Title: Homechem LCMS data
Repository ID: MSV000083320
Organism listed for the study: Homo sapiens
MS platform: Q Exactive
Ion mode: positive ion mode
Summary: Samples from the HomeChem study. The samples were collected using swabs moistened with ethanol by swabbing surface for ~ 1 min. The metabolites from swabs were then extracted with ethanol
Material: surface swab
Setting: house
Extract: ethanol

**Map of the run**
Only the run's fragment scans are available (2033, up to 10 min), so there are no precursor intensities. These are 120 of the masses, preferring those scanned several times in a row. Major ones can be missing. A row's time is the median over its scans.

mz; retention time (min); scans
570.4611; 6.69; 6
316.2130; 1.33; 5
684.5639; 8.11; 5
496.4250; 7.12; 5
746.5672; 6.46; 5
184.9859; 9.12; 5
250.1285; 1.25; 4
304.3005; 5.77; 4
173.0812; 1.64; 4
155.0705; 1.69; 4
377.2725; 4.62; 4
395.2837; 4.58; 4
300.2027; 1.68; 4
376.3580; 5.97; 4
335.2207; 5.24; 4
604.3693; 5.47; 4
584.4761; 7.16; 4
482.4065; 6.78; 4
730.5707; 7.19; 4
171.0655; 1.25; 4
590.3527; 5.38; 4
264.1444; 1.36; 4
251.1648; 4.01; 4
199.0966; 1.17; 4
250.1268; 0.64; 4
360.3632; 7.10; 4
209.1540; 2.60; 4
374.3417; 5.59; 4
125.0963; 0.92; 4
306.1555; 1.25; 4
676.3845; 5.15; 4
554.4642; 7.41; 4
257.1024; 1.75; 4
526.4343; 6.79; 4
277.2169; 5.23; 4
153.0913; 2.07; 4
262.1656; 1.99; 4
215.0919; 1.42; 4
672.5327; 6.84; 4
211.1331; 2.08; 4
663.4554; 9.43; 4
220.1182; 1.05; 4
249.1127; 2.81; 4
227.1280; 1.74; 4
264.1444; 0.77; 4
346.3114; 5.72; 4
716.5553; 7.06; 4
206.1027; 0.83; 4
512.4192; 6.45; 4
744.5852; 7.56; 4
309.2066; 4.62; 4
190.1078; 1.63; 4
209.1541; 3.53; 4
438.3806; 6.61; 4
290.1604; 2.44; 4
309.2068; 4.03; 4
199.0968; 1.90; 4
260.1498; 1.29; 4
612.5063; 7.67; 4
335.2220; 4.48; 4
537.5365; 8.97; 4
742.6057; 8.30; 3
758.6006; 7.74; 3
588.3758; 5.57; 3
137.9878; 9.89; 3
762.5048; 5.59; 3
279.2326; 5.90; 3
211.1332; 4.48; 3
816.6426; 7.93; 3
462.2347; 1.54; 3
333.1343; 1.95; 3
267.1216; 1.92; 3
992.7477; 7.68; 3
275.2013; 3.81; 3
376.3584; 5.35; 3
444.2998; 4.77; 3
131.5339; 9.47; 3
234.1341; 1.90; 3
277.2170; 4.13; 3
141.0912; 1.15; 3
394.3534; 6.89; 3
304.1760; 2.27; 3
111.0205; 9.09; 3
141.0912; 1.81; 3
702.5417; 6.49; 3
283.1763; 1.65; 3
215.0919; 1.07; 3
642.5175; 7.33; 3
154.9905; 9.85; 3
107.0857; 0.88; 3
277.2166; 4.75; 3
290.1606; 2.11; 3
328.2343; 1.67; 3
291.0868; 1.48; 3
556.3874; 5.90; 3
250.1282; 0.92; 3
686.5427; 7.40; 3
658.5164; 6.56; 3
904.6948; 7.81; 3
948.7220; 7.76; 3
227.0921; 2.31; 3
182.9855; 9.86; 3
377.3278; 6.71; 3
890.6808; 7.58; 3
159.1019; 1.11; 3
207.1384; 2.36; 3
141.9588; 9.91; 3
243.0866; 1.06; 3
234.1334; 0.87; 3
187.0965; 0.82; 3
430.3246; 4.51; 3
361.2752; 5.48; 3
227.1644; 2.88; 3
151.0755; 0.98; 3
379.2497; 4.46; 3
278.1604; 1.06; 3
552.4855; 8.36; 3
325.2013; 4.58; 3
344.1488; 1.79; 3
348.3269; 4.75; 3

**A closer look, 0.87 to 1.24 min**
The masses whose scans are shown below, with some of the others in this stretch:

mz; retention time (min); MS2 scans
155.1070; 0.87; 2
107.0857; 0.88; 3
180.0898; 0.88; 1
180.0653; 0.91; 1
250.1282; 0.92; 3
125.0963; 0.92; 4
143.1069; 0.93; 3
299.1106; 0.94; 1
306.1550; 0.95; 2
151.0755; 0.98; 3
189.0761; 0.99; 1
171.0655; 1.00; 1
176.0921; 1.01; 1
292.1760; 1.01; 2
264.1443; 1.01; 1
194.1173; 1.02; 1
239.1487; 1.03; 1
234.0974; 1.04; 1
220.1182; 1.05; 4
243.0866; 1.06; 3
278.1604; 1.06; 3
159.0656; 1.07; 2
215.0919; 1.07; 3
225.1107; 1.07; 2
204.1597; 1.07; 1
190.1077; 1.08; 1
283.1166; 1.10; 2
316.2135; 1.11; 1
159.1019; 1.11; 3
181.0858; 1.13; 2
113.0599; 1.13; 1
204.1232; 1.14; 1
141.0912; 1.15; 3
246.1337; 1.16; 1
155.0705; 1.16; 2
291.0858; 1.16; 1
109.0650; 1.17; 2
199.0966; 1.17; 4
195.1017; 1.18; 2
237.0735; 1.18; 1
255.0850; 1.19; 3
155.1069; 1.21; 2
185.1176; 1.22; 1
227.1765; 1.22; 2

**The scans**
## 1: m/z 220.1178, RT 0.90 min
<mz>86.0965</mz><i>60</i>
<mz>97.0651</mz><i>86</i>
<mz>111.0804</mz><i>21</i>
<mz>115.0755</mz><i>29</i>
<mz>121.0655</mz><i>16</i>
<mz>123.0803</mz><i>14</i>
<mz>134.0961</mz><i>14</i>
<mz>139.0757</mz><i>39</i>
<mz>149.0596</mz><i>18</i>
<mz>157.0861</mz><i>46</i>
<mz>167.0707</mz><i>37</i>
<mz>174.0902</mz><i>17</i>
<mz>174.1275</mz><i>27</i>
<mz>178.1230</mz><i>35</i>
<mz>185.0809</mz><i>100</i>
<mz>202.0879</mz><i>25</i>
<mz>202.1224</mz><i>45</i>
Ion formula probably C9H18NO5+.
Peaks:
97.0651 C6H9O+
111.0804 C7H11O+
115.0755 C6H11O2+
121.0655 C8H9O+
139.0757 C8H11O2+
149.0596 C9H9O2+
157.0861 C8H13O3+ (loss of CH5NO2)
167.0707 C9H11O3+ (loss of 2 H2O + NH3)
185.0809 C9H13O4+ (loss of H2O + NH3)

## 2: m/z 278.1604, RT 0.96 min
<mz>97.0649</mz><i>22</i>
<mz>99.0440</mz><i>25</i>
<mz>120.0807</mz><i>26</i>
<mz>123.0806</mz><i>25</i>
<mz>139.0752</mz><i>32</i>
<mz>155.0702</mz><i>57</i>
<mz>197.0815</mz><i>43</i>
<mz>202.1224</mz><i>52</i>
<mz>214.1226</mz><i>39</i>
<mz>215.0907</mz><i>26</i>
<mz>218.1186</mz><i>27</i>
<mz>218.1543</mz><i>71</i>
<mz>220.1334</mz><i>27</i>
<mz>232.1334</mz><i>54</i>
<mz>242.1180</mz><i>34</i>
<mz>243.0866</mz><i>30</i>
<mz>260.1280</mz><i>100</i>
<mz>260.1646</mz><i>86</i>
Ion formula probably C12H24NO6+. Another ion of the same compound would help confirm this.

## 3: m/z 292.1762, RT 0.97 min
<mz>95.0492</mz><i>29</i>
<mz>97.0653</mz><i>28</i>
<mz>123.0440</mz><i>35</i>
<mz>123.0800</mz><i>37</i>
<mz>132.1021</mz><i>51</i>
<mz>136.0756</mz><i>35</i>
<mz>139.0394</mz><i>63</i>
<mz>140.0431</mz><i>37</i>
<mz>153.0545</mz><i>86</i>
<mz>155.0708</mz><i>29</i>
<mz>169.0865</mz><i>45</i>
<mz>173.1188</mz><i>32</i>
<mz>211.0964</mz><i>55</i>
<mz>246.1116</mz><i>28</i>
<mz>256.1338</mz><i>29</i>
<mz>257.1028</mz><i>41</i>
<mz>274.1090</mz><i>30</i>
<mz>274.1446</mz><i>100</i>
C13H26NO6+; most likely C13H25NO6 as [M+H]+. No structure assigned. A better scan would help confirm this.
Peaks:
95.0492 C6H7O+
97.0653 C6H9O+
123.0440 C7H7O2+
132.1021 C6H14NO2+
136.0756 C8H10NO+
139.0394 C7H7O3+
153.0545 C8H9O3+
155.0708 C8H11O3+
211.0964 C11H15O4+

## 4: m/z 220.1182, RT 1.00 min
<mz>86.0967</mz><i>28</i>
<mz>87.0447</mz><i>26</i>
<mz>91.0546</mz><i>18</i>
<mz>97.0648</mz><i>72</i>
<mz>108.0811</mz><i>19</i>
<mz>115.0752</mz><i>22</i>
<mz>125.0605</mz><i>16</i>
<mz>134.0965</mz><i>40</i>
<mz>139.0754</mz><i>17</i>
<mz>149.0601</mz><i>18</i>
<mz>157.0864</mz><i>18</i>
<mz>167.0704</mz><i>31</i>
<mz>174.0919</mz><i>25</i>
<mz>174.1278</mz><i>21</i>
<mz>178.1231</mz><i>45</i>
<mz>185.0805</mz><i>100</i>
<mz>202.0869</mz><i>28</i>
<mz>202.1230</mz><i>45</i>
Ion formula probably C9H18NO5+.
Peaks:
87.0447 C4H7O2+
91.0546 C7H7+
97.0648 C6H9O+
115.0752 C6H11O2+
125.0605 C7H9O2+
139.0754 C8H11O2+
149.0601 C9H9O2+
157.0864 C8H13O3+ (loss of CH5NO2)
167.0704 C9H11O3+ (loss of 2 H2O + NH3)
185.0805 C9H13O4+ (loss of H2O + NH3)

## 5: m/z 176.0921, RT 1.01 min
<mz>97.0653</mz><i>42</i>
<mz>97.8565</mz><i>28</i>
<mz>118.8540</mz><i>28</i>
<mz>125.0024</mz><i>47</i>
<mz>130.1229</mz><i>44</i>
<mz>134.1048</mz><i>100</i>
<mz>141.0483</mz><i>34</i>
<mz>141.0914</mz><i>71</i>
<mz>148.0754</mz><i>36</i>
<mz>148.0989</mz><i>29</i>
Ion formula probably C7H14NO4+.

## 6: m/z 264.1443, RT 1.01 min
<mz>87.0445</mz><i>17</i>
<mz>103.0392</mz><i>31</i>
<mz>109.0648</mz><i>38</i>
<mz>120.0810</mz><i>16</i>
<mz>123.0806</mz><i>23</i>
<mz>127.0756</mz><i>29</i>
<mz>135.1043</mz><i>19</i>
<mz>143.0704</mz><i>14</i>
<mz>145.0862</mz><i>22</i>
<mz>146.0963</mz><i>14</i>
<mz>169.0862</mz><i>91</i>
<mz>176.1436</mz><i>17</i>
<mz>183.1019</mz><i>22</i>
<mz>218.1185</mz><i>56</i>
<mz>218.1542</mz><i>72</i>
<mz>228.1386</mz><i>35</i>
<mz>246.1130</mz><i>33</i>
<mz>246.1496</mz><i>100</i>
C11H22NO6+; most likely C11H18O6 as [M+NH4]+. No structure assigned.
Peaks:
87.0445 C4H7O2+
103.0392 C4H7O3+
109.0648 C7H9O+
127.0756 C7H11O2+
143.0704 C7H11O3+
145.0862 C7H13O3+
169.0862 C9H13O3+
183.1019 C10H15O3+

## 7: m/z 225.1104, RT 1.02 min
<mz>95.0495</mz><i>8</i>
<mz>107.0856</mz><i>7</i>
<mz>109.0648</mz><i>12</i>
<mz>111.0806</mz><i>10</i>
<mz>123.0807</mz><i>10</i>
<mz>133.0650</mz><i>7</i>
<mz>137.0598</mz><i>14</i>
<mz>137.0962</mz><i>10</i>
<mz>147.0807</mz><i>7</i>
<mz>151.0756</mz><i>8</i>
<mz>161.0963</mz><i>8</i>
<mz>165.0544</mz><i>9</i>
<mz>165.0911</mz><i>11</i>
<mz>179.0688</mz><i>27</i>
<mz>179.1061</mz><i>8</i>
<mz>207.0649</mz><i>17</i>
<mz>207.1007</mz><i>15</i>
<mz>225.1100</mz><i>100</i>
Ion formula probably C10H18NaO4+. A better scan would help confirm this.
Peaks:
95.0495 C6H7O+
107.0856 C8H11+
109.0648 C7H9O+
111.0806 C7H11O+
133.0650 C9H9O+
137.0598 C8H9O2+
137.0962 C9H13O+
147.0807 C10H11O+
151.0756 C9H11O2+
165.0911 C10H13O2+
179.0688 C8H12NaO3+ (loss of C2H6O)
225.1100 precursor

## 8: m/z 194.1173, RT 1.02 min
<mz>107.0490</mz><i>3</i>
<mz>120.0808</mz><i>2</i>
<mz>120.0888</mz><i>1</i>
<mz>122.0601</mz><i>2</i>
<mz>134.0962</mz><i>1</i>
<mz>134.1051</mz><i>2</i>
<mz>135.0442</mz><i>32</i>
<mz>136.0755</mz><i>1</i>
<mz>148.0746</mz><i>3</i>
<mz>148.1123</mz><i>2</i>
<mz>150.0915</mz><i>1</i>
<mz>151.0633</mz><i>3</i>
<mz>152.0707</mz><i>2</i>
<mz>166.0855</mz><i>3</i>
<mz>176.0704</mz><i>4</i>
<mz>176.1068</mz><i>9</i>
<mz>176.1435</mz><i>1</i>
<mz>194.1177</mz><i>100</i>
C11H16NO2+; most likely C11H15NO2 as [M+H]+. No structure assigned.
Peaks:
107.0490 C7H7O+ (loss of C4H9NO)
120.0808 C8H10N+ (loss of C3H6O2)
122.0601 C7H8NO+ (loss of C4H8O)
134.0962 C9H12N+ (loss of C2H4O2)
135.0442 C8H7O2+ (loss of C3H9N)
136.0755 C8H10NO+ (loss of C3H6O)
148.1123 C10H14N+ (loss of CH2O2)
150.0915 C9H12NO+ (loss of C2H4O)
152.0707 C8H10NO2+ (loss of C3H6)
176.1068 C11H14NO+ (loss of H2O)
194.1177 precursor
Chance of each structure for C11H15NO2 [M+H]+:
2-phenyl-2-(propylamino)acetic acid, CCCNC(C(=O)O)c1ccccc1 0.13
2-phenyl-2-(trimethylazaniumyl)acetate, C[N+](C)(C)C(C(=O)[O-])c1ccccc1 0.07
something else 0.80

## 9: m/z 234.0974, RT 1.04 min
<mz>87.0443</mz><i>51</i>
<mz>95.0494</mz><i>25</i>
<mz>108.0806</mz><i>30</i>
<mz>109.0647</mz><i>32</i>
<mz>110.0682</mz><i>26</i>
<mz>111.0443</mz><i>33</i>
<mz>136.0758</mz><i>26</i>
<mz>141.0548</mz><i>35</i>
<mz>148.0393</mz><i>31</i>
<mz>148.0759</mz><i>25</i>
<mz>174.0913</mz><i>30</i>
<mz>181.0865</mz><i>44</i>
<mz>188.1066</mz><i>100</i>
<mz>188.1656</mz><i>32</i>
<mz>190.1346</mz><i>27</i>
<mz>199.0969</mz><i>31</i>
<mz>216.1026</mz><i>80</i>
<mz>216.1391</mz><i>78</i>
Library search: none. No confident formula. By mass alone: 141.0548 C7H9O3+, 111.0443 C6H7O2+, 95.0494 C6H7O+, 87.0443 C4H7O2+.

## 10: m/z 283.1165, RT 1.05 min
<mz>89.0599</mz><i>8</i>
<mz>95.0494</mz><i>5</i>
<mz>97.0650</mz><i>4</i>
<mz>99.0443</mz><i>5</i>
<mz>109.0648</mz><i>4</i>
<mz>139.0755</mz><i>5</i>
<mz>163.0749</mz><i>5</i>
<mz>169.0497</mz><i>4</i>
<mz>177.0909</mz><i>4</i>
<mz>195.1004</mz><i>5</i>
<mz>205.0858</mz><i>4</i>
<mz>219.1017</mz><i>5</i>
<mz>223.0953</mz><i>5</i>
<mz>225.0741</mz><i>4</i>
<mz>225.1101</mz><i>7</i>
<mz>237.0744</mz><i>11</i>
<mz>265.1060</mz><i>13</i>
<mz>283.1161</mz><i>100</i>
Ion formula probably C12H20NaO6+. A better scan would help confirm this.
Peaks:
89.0599 C4H9O2+
95.0494 C6H7O+
97.0650 C6H9O+
99.0443 C5H7O2+
109.0648 C7H9O+
139.0755 C8H11O2+
163.0749 C10H11O2+
169.0497 C8H9O4+
177.0909 C11H13O2+
195.1004 C9H16NaO3+ (loss of C3H4O3)
205.0858 C12H13O3+
223.0953 C10H16NaO4+ (loss of C2H4O2)
225.0741 C9H14NaO5+ (loss of C3H6O)
225.1101 C10H18NaO4+ (loss of C2H2O2)
237.0744 C10H14NaO5+ (loss of C2H6O)
265.1060 C12H18NaO5+ (loss of H2O)
283.1161 precursor

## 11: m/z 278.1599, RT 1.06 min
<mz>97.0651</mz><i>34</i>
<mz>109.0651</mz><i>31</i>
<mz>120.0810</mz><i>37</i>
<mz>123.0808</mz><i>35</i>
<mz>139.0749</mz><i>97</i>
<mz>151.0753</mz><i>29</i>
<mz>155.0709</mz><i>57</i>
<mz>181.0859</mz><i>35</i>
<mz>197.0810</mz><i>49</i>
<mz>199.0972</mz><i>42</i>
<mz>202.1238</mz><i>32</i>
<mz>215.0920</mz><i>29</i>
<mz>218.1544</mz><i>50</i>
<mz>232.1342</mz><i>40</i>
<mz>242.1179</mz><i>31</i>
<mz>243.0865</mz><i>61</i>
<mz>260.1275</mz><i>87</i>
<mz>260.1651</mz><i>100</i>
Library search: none. No confident formula. By mass alone: 97.0651 C6H9O+.

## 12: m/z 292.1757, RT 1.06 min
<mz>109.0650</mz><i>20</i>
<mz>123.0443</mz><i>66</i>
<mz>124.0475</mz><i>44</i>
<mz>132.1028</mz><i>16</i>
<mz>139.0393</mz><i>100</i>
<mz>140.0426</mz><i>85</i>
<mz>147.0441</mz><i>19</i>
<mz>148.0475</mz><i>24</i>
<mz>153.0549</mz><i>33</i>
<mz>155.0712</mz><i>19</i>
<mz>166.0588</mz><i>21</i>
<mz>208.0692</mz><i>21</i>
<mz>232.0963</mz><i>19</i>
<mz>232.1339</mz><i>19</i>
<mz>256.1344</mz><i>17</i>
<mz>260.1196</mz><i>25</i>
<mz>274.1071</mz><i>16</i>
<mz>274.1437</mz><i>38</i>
Composition C13H26NO6+; not identified further. A better scan would help confirm this.

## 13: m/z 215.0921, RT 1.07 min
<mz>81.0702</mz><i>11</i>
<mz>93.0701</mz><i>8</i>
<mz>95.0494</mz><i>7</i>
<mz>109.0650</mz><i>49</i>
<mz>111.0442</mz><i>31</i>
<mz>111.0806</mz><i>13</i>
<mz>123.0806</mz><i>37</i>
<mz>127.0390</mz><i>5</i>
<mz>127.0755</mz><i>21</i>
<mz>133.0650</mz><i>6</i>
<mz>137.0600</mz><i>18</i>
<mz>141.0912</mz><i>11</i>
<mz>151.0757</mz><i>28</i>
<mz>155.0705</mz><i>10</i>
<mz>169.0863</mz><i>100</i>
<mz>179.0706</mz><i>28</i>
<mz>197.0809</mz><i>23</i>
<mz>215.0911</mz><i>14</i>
Composition C10H15O5+; not identified further.
Peaks:
81.0702 C6H9+
93.0701 C7H9+
95.0494 C6H7O+
109.0650 C7H9O+
111.0442 C6H7O2+
111.0806 C7H11O+
127.0390 C6H7O3+ (loss of C4H8O2)
127.0755 C7H11O2+ (loss of C3H4O3)
133.0650 C9H9O+
137.0600 C8H9O2+ (loss of C2H6O3)
141.0912 C8H13O2+ (loss of C2H2O3)
151.0757 C9H11O2+ (loss of CH2O2 + H2O)
155.0705 C8H11O3+ (loss of C2H4O2)
169.0863 C9H13O3+ (loss of CH2O2)
179.0706 C10H11O3+ (loss of 2 H2O)
197.0809 C10H13O4+ (loss of H2O)
215.0911 precursor

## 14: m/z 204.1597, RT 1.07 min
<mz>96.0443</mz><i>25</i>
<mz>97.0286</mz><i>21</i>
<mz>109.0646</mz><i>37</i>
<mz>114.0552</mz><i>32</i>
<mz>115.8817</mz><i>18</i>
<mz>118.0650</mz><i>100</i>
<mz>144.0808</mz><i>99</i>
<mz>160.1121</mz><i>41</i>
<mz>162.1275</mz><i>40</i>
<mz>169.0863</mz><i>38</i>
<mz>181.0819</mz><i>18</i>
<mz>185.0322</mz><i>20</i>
Composition C10H22NO3+; not identified further. A better scan would help confirm this.

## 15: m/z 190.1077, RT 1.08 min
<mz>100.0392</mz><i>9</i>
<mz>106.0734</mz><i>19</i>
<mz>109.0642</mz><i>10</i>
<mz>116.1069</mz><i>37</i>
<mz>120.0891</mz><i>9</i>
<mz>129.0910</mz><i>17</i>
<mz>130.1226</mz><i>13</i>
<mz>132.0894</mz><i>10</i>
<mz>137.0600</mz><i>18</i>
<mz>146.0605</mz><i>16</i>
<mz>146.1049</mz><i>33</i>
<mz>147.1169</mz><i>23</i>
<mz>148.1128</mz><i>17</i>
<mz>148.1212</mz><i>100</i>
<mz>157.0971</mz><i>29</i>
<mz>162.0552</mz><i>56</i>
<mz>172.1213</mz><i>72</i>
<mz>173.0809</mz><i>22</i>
Ion formula probably C8H16NO4+. A better scan would help confirm this.

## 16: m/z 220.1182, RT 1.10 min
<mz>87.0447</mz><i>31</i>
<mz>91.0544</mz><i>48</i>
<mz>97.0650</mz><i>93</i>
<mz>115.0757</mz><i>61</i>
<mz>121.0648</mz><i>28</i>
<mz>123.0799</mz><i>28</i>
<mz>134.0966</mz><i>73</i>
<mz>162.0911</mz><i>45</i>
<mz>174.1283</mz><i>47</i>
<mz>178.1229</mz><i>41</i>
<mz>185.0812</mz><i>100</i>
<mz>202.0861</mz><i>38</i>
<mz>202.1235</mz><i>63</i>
C9H18NO5+; most likely C9H14O5 as [M+NH4]+. No structure assigned.
Peaks:
87.0447 C4H7O2+
91.0544 C7H7+
97.0650 C6H9O+
115.0757 C6H11O2+
121.0648 C8H9O+
185.0812 C9H13O4+ (loss of H2O + NH3)

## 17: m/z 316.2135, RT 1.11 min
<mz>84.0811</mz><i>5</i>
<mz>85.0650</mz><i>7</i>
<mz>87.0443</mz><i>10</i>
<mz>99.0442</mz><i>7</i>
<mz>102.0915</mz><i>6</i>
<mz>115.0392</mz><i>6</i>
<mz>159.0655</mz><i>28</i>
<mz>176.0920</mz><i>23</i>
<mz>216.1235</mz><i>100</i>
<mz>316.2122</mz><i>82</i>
[M+H]+ of C16H29NO5; best candidate, uncertain: COC(=O)CCC(=O)OCCN1C(C)(C)CC(O)CC1(C)C.
Peaks:
84.0811 C5H10N+
85.0650 C5H9O+
87.0443 C4H7O2+
99.0442 C5H7O2+
102.0915 C5H12NO+
115.0392 C5H7O3+
159.0655 C7H11O4+
176.0920 C7H14NO4+
216.1235 C10H18NO4+
316.2122 precursor
Chance of each structure for C16H29NO5 [M+H]+:
COC(=O)CCC(=O)OCCN1C(C)(C)CC(O)CC1(C)C 0.66
C=C(CC(=O)OC)OOCCN1C(C)(C)CC(O)CC1(C)C 0.06
COC(=O)CCC(=O)OCCN1C(C)(C)CCC(O)C1(C)C 0.03
something else 0.25

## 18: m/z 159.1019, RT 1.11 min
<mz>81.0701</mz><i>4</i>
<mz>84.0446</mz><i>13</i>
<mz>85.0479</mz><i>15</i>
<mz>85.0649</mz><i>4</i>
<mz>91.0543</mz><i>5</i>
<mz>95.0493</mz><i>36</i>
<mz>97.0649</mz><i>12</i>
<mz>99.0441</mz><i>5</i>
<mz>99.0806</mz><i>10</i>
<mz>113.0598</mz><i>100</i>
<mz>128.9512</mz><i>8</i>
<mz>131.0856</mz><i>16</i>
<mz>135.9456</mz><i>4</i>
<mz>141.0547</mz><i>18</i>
C8H15O3+; most likely C8H14O3 as [M+H]+. No structure assigned.
Peaks:
81.0701 C6H9+ (loss of C2H6O3)
85.0649 C5H9O+ (loss of C3H6O2)
91.0543 C7H7+
95.0493 C6H7O+
97.0649 C6H9O+ (loss of C2H6O2)
99.0441 C5H7O2+ (loss of C3H8O)
99.0806 C6H11O+ (loss of C2H4O2)
113.0598 C6H9O2+ (loss of C2H6O)

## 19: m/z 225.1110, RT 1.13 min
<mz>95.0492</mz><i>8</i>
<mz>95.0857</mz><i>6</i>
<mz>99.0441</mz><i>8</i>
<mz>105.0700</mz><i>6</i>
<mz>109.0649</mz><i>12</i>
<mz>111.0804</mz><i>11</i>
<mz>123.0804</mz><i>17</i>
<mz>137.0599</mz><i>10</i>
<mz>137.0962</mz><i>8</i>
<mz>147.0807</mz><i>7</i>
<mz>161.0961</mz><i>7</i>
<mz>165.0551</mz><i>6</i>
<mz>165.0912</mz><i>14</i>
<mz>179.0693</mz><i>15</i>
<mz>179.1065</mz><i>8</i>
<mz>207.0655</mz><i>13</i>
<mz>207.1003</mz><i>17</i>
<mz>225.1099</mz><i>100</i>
Ion formula probably C10H18NaO4+. A better scan would help confirm this.
Peaks:
95.0492 C6H7O+
95.0857 C7H11+
99.0441 C5H7O2+
105.0700 C8H9+
109.0649 C7H9O+
111.0804 C7H11O+
137.0599 C8H9O2+
137.0962 C9H13O+
147.0807 C10H11O+
165.0912 C10H13O2+
207.1003 C10H16NaO3+ (loss of H2O)
225.1099 precursor

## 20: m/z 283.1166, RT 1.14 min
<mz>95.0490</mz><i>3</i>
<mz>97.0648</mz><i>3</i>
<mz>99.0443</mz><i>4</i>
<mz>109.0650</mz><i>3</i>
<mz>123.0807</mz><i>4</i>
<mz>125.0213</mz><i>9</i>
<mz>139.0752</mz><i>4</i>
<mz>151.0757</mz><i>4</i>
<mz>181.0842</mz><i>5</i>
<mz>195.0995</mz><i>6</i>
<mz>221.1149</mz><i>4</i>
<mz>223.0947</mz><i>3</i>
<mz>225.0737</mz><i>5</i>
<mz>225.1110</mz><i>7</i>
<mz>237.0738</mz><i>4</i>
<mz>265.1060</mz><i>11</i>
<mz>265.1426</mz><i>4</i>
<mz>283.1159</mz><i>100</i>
Ion formula probably C12H20NaO6+. A better scan would help confirm this.
Peaks:
95.0490 C6H7O+
97.0648 C6H9O+
99.0443 C5H7O2+
109.0650 C7H9O+
125.0213 C4H6NaO3+
139.0752 C8H11O2+
151.0757 C9H11O2+
181.0842 C8H14NaO3+
195.0995 C9H16NaO3+ (loss of C3H4O3)
221.1149 C11H18NaO3+ (loss of CH2O3)
223.0947 C10H16NaO4+ (loss of C2H4O2)
225.0737 C9H14NaO5+ (loss of C3H6O)
225.1110 C10H18NaO4+ (loss of C2H2O2)
237.0738 C10H14NaO5+ (loss of C2H6O)
265.1060 C12H18NaO5+ (loss of H2O)
283.1159 precursor

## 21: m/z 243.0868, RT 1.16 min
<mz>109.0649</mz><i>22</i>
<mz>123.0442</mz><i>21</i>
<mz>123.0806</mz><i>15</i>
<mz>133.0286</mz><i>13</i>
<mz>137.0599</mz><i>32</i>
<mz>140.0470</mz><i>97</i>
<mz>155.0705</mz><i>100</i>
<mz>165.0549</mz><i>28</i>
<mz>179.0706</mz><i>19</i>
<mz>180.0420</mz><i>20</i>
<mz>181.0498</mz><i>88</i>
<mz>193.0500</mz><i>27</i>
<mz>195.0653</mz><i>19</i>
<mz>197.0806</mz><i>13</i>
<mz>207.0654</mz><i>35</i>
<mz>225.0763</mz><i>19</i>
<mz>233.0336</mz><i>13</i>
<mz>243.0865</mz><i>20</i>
Composition C11H15O6+; not identified further. Likely class: Organooxygen compounds.
Peaks:
109.0649 C7H9O+
123.0442 C7H7O2+
133.0286 C8H5O2+
137.0599 C8H9O2+
140.0470 C7H8O3+•
155.0705 C8H11O3+ (loss of C3H4O3)
165.0549 C9H9O3+ (loss of C2H6O3)
179.0706 C10H11O3+ (loss of CH2O2 + H2O)
180.0420 C9H8O4+•
181.0498 C9H9O4+ (loss of C2H6O2)
193.0500 C10H9O4+
195.0653 C10H11O4+ (loss of CH4O2)
197.0806 C10H13O4+ (loss of CH2O2)
207.0654 C11H11O4+ (loss of 2 H2O)
225.0763 C11H13O5+ (loss of H2O)
243.0865 precursor

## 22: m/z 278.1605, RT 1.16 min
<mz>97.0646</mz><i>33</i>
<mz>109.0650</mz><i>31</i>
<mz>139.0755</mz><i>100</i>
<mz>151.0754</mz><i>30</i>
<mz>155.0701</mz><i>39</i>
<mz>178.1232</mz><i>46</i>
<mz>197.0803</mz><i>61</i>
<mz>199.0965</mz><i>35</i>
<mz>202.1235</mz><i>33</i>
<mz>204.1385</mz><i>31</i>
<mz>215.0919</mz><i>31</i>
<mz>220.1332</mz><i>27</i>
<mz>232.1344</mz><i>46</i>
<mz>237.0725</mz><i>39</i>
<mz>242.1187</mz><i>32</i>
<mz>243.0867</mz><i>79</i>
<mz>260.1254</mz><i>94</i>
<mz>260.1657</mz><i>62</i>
Ion formula probably C12H24NO6+. Another ion of the same compound would help confirm this.

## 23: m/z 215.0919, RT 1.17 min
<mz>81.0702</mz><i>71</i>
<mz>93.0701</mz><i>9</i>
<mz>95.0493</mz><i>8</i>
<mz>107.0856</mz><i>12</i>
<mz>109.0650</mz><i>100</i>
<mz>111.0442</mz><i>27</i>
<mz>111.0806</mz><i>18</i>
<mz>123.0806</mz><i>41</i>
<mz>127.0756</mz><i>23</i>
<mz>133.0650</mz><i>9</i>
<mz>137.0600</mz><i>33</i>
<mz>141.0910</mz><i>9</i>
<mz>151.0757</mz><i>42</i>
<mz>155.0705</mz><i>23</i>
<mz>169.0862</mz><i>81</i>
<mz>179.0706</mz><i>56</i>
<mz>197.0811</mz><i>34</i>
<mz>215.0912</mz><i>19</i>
Composition C10H15O5+; not identified further.
Peaks:
81.0702 C6H9+
93.0701 C7H9+
95.0493 C6H7O+
107.0856 C8H11+
109.0650 C7H9O+
111.0442 C6H7O2+
111.0806 C7H11O+
127.0756 C7H11O2+ (loss of C3H4O3)
133.0650 C9H9O+
137.0600 C8H9O2+ (loss of C2H6O3)
141.0910 C8H13O2+ (loss of C2H2O3)
151.0757 C9H11O2+ (loss of CH2O2 + H2O)
155.0705 C8H11O3+ (loss of C2H4O2)
169.0862 C9H13O3+ (loss of CH2O2)
179.0706 C10H11O3+ (loss of 2 H2O)
197.0811 C10H13O4+ (loss of H2O)
215.0912 precursor

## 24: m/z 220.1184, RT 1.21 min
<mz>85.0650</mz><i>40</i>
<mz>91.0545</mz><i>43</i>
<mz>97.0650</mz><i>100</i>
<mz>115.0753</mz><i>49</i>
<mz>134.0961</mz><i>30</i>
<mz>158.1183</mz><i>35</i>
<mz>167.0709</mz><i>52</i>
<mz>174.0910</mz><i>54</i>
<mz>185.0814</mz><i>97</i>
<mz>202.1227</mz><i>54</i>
Composition C9H18NO5+; not identified further.
Peaks:
85.0650 C5H9O+
91.0545 C7H7+
97.0650 C6H9O+
115.0753 C6H11O2+
158.1183 C8H16NO2+ (loss of CH2O3)
167.0709 C9H11O3+ (loss of 2 H2O + NH3)
185.0814 C9H13O4+ (loss of H2O + NH3)

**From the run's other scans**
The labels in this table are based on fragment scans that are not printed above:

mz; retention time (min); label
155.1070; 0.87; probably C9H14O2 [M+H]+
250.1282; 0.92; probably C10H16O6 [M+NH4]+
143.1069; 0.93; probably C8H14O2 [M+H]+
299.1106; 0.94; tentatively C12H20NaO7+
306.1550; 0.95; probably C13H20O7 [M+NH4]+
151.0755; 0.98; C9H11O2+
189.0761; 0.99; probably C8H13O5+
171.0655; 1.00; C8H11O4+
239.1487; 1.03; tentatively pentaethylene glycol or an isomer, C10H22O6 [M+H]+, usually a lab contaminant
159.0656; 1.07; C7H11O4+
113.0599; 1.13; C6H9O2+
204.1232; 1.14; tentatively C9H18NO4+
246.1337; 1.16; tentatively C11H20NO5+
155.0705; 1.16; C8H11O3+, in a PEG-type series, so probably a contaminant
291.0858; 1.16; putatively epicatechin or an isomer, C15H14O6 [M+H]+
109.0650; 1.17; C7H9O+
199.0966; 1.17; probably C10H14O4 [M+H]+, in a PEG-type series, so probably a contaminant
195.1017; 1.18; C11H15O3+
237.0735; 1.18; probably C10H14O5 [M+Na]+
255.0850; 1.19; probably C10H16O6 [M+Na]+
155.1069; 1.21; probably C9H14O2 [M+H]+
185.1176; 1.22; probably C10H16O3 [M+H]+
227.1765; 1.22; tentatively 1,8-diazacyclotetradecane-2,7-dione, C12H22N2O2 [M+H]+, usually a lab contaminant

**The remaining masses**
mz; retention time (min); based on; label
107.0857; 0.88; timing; probably [M+H-2H2O]+ of the molecule that gives 143.1069 (C8H14O2)
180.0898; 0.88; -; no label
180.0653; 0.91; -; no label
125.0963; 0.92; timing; probably [M+H-H2O]+ of the molecule that gives 143.1069 (C8H14O2)
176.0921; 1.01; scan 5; tentatively C7H14NO4+
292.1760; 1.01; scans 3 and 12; probably C13H25NO6 [M+H]+
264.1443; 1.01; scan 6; probably C11H18O6 [M+NH4]+
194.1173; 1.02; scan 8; probably C11H15NO2 [M+H]+
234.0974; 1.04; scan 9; no label
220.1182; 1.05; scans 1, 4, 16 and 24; probably C9H14O5 [M+NH4]+
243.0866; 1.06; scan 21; C11H15O6+
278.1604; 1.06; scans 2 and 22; tentatively C12H24NO6+
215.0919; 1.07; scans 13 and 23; C10H15O5+
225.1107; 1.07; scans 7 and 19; tentatively C10H18NaO4+
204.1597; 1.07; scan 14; probably C10H22NO3+
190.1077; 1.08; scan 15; tentatively C8H16NO4+
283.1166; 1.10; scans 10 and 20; tentatively C12H20NaO6+
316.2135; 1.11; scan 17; tentatively COC(=O)CCC(=O)OCCN1C(C)(C)CC(O)CC1(C)C, C16H29NO5 [M+H]+, usually a lab contaminant
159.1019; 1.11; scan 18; probably C8H14O3 [M+H]+
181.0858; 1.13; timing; probably [M+H-H2O]+ of the molecule that gives 199.0966 (C10H14O4), in a PEG-type series, so probably a contaminant
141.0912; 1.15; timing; probably [M+H-H2O]+ of the molecule that gives 159.1019 (C8H14O3)

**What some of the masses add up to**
- At 0.93 min, 3 masses probably come from one molecule, C8H14O2: 143.1069 [M+H]+, 125.0963 [M+H-H2O]+ and 107.0857 [M+H-2H2O]+.
- At 1.11 min, 2 masses probably come from one molecule, C8H14O3: 159.1019 [M+H]+ and 141.0912 [M+H-H2O]+.
- At 1.17 min, 2 masses probably come from one molecule, C10H14O4, in a PEG-type series, so probably a contaminant: 199.0966 [M+H]+ and 181.0858 [M+H-H2O]+.